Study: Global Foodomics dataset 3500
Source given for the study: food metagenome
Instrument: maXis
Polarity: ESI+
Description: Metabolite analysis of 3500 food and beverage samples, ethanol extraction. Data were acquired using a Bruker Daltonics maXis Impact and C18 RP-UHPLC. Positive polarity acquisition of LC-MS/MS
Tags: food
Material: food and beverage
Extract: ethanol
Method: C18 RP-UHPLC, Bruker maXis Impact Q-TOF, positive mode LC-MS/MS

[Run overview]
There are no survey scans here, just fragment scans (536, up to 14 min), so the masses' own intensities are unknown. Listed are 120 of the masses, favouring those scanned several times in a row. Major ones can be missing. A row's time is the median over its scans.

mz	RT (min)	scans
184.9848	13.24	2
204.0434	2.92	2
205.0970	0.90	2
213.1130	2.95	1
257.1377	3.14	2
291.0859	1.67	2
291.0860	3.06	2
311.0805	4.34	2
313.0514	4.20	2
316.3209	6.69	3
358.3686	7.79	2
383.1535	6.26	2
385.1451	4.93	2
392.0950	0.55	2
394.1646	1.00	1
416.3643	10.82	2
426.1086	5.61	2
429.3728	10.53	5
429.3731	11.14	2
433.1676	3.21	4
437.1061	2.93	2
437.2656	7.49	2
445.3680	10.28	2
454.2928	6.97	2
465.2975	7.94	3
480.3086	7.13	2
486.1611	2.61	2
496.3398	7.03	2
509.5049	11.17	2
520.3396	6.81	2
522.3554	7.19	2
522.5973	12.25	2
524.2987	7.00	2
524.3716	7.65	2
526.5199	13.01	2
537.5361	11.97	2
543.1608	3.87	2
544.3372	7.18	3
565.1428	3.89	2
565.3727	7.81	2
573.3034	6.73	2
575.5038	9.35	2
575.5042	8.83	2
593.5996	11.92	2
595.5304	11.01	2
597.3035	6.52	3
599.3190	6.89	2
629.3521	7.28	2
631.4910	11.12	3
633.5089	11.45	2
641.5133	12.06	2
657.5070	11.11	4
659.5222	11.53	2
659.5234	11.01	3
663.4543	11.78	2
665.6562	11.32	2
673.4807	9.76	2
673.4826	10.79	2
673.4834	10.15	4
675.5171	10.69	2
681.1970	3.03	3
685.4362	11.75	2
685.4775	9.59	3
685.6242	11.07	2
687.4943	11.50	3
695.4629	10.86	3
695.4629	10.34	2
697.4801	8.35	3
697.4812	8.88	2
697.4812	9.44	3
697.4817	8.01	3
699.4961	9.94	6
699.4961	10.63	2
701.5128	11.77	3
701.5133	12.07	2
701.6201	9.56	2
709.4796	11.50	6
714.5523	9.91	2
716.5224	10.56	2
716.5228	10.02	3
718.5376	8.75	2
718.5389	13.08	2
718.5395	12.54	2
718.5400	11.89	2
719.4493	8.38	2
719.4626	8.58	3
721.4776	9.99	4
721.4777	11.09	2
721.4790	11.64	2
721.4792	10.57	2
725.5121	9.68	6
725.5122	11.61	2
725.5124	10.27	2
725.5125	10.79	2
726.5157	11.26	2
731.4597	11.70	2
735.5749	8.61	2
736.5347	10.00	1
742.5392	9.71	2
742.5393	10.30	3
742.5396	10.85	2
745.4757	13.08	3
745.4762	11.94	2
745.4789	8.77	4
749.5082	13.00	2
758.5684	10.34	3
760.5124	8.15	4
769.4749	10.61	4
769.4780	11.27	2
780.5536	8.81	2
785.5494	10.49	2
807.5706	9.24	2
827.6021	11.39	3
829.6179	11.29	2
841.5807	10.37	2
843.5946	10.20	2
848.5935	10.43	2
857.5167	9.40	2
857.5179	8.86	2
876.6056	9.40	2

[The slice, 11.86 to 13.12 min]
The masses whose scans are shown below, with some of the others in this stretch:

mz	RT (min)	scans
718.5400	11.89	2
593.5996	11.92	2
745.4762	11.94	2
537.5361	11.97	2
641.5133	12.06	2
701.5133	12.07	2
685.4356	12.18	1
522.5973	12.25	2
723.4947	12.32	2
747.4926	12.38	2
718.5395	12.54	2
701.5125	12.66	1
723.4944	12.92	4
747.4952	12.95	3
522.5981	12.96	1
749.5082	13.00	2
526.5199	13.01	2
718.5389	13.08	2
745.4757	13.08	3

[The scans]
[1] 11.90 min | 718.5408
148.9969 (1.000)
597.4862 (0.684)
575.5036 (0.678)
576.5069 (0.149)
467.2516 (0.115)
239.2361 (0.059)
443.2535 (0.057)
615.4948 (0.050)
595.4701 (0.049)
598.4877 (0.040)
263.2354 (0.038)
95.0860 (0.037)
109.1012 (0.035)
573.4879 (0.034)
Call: Ion formula C39H77NO8P+; adduct and structure open. (p = 0.93). Class: Glycerophospholipids.
Fragment ions:
239.2361 C16H31O+
575.5036 C37H67O4+
615.4948 C39H67O5+

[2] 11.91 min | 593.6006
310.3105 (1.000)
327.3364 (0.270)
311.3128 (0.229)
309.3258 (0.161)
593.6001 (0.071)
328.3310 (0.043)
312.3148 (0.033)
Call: Likely CCCCCCCCCCCCCCCCCC(=O)NCCNC(=O)CCCCCCCCCCCCCCCCC or a close isomer (C38H76N2O2, [M+H]+). (p = 0.75). Class: Fatty Acyls.
Fragment ions:
309.3258 C20H41N2+
310.3105 C20H40NO+
327.3364 C20H43N2O+
593.6001 C38H77N2O2+ precursor

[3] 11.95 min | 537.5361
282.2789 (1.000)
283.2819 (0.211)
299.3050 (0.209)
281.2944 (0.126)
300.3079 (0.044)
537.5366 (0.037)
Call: Tentatively N-[2-(hexadecanoylamino)ethyl]hexadecanamide, CCCCCCCCCCCCCCCC(=O)NCCNC(=O)CCCCCCCCCCCCCCC or a related isomer (C34H68N2O2, [M+H]+). (p = 0.68). Class: Fatty Acyls.
Fragment ions:
281.2944 C18H37N2+
282.2789 C18H36NO+
299.3050 C18H39N2O+
537.5366 C34H69N2O2+ precursor

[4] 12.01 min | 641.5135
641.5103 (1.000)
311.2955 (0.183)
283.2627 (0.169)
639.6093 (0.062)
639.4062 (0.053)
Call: Ion formula probably C41H69O5+. A better scan would help confirm this.

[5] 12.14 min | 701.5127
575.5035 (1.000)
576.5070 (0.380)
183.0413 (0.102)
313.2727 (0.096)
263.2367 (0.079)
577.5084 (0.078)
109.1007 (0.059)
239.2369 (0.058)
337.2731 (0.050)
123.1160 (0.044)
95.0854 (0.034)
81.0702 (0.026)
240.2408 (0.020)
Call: Tentatively 1-palmitoyl-2-linoleoyl-glycero-3-phosphoethanol, CCCCCC=CCC=CCCCCCCCC(=O)OC(COC(=O)CCCCCCCCCCCCCCC)COP(=O)(O)OCC or a related isomer (C39H73O8P, [M+H]+). (p = 0.56). Class: Glycerophospholipids.
Fragment ions:
109.1007 C8H13+
123.1160 C9H15+
183.0413 C5H12O5P+
239.2369 C16H31O+
263.2367 C18H31O+
313.2727 C19H37O3+
337.2731 C21H37O3+
575.5035 C37H67O4+

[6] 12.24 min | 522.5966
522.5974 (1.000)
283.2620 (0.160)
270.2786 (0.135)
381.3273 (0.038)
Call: Ion formula probably C36H76N+. A better scan would help confirm this.

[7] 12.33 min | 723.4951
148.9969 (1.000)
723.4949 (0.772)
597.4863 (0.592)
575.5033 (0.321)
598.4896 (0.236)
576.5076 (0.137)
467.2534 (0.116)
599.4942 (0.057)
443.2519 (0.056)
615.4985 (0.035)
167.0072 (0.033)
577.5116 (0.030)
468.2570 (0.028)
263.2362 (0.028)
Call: Tentatively CCCCCC=CCC=CCCCCCCCC(=O)OCC(COP(=O)(O)OCC)OC(=O)CCCCCCCCCCCCCCC or a related isomer (C39H73O8P, [M+Na]+). (p = 0.53). Class: Glycerophospholipids.
Fragment ions:
148.9969 C2H7NaO4P+
467.2534 C23H41NaO6P+
575.5033 C37H67O4+
723.4949 C39H73NaO8P+ precursor

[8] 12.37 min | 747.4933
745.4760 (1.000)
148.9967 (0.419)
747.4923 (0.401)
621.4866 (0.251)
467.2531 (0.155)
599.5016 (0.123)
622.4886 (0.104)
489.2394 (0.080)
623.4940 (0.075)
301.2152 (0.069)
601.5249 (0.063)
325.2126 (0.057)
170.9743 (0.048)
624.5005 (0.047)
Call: Ion formula C41H73NaO8P+; adduct and structure open.

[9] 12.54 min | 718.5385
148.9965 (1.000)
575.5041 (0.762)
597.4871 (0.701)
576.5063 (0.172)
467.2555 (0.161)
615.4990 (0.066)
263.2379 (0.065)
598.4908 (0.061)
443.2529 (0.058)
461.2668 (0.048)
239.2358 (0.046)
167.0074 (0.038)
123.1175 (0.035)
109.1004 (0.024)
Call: Ion formula C39H77NO8P+; adduct and structure open.

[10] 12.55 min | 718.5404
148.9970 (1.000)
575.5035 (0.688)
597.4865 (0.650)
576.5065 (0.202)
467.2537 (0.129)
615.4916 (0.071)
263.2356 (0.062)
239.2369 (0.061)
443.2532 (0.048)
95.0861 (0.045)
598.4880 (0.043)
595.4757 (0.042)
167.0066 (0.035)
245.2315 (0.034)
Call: Ion formula C39H77NO8P+; adduct and structure open. (p = 0.93). Class: Glycerophospholipids.
Fragment ions:
95.0861 C7H11+
239.2369 C16H31O+
263.2356 C18H31O+
575.5035 C37H67O4+

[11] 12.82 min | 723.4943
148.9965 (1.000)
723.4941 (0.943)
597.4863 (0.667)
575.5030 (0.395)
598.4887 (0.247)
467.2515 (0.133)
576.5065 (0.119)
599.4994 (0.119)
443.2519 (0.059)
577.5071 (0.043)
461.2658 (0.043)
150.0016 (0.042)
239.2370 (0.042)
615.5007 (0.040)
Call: Tentatively CCCCCC=CCC=CCCCCCCCC(=O)OCC(COP(=O)(O)OCC)OC(=O)CCCCCCCCCCCCCCC or a related isomer (C39H73O8P, [M+Na]+). (p = 0.53). Class: Glycerophospholipids.
Fragment ions:
148.9965 C2H7NaO4P+
239.2370 C16H31O+
461.2658 C23H42O7P+
467.2515 C23H41NaO6P+
575.5030 C37H67O4+
599.4994 C37H68NaO4+
723.4941 C39H73NaO8P+ precursor

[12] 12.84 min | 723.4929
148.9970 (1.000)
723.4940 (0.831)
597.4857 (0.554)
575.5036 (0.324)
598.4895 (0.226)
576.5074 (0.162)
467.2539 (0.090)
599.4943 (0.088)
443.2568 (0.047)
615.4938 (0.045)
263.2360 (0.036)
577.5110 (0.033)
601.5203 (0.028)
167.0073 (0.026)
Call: Tentatively CCCCCC=CCC=CCCCCCCCC(=O)OCC(COP(=O)(O)OCC)OC(=O)CCCCCCCCCCCCCCC or a related isomer (C39H73O8P, [M+Na]+). (p = 0.53). Class: Glycerophospholipids.
Fragment ions:
148.9970 C2H7NaO4P+
575.5036 C37H67O4+
723.4940 C39H73NaO8P+ precursor

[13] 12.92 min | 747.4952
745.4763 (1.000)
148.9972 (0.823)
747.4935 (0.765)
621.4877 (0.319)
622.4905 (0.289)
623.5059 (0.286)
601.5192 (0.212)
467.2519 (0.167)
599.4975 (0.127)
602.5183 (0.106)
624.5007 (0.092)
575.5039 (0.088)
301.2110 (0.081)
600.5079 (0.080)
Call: Ion formula C41H73NaO8P+; adduct and structure open. (p = 0.95). Class: Glycerophospholipids.
Fragment ions:
148.9972 C2H7NaO4P+
599.4975 C37H68NaO4+
601.5192 C39H69O4+
747.4935 C41H73NaO8P+ precursor

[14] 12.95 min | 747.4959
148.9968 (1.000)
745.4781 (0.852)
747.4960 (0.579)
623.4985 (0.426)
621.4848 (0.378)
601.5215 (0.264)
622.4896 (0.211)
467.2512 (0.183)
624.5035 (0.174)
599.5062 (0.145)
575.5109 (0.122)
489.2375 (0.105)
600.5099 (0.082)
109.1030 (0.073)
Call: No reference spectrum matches. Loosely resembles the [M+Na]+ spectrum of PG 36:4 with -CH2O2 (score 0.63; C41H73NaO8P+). Formula: undetermined.

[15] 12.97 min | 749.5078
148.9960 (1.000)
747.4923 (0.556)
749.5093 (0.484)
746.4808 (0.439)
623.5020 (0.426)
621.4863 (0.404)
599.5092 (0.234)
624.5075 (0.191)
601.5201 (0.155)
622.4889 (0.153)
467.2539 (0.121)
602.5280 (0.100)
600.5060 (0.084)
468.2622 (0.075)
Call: Tentatively CCCCCC=CCC=CCCCCCCCC(=O)OC(COC(=O)CCCCCCCC=CCCCCCCCC)COP(=O)(O)OCC or a related isomer (C41H75O8P, [M+Na]+).

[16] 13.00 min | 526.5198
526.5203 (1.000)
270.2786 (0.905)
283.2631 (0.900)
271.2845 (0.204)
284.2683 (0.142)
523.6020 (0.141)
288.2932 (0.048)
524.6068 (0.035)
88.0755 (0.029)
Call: Ion formula probably C33H68NO3+. This spectrum alone may not be enough to confirm it. (p = 0.79).
Fragment ions:
270.2786 C17H36NO+
283.2631 C18H35O2+
526.5203 C33H68NO3+ precursor

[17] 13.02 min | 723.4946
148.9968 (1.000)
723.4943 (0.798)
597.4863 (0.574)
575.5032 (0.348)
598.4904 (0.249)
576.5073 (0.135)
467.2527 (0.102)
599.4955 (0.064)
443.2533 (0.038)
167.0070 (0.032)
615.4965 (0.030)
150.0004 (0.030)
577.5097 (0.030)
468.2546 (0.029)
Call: Tentatively CCCCCC=CCC=CCCCCCCCC(=O)OCC(COP(=O)(O)OCC)OC(=O)CCCCCCCCCCCCCCC or a related isomer (C39H73O8P, [M+Na]+). (p = 0.53). Class: Glycerophospholipids.
Fragment ions:
148.9968 C2H7NaO4P+
467.2527 C23H41NaO6P+
575.5032 C37H67O4+
723.4943 C39H73NaO8P+ precursor

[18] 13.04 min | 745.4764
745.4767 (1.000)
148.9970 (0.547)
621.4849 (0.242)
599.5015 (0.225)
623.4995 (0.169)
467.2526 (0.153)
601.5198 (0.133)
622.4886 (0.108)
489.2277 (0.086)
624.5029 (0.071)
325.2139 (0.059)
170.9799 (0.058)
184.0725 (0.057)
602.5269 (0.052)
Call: C41H71NaO8P+; most likely C41H71O8P as [M+Na]+. No structure assigned. (p = 0.86). Class: Glycerophospholipids. A better scan would help confirm this.
Fragment ions:
148.9970 C2H7NaO4P+
599.5015 C39H67O4+
621.4849 C39H66NaO4+
623.4995 C39H68NaO4+
745.4767 C41H71NaO8P+ precursor

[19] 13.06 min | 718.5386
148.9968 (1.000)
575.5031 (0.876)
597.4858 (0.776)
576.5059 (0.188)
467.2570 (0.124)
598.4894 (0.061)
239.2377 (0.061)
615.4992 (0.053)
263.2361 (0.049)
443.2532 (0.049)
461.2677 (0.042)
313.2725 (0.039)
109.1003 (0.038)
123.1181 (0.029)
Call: Ion formula C39H77NO8P+; adduct and structure open. (p = 0.93). Class: Glycerophospholipids.
Fragment ions:
263.2361 C18H31O+
575.5031 C37H67O4+

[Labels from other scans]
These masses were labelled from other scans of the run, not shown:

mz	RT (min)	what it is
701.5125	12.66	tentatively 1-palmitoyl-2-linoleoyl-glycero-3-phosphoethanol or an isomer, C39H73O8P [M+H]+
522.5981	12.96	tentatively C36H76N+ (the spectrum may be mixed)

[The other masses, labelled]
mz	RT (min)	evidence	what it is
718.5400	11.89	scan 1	C39H77NO8P+
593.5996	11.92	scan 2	likely CCCCCCCCCCCCCCCCCC(=O)NCCNC(=O)CCCCCCCCCCCCCCCCC or an isomer, C38H76N2O2 [M+H]+, usually a lab contaminant
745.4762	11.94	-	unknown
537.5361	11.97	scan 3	tentatively N-[2-(hexadecanoylamino)ethyl]hexadecanamide or an isomer, C34H68N2O2 [M+H]+, usually a lab contaminant
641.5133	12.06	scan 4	tentatively C41H69O5+
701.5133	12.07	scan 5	tentatively 1-palmitoyl-2-linoleoyl-glycero-3-phosphoethanol or an isomer, C39H73O8P [M+H]+
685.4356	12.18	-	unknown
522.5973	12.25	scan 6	tentatively C36H76N+
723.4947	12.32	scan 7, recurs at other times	tentatively CCCCCC=CCC=CCCCCCCCC(=O)OCC(COP(=O)(O)OCC)OC(=O)CCCCCCCCCCCCCCC or an isomer, C39H73O8P [M+Na]+ (perhaps background, or a peak's tail)
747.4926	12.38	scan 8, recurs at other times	probably C41H73NaO8P+ (perhaps background, or a peak's tail)
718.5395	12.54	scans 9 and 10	probably C39H77NO8P+
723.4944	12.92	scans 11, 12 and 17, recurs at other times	tentatively CCCCCC=CCC=CCCCCCCCC(=O)OCC(COP(=O)(O)OCC)OC(=O)CCCCCCCCCCCCCCC or an isomer, C39H73O8P [M+Na]+ (perhaps background, or a peak's tail)
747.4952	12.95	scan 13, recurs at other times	C41H73NaO8P+ (perhaps background, or a peak's tail)
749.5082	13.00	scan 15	tentatively CCCCCC=CCC=CCCCCCCCC(=O)OC(COC(=O)CCCCCCCC=CCCCCCCCC)COP(=O)(O)OCC or an isomer, C41H75O8P [M+Na]+
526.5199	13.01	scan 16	tentatively C33H68NO3+
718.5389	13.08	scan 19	C39H77NO8P+
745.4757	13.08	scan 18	probably C41H71O8P [M+Na]+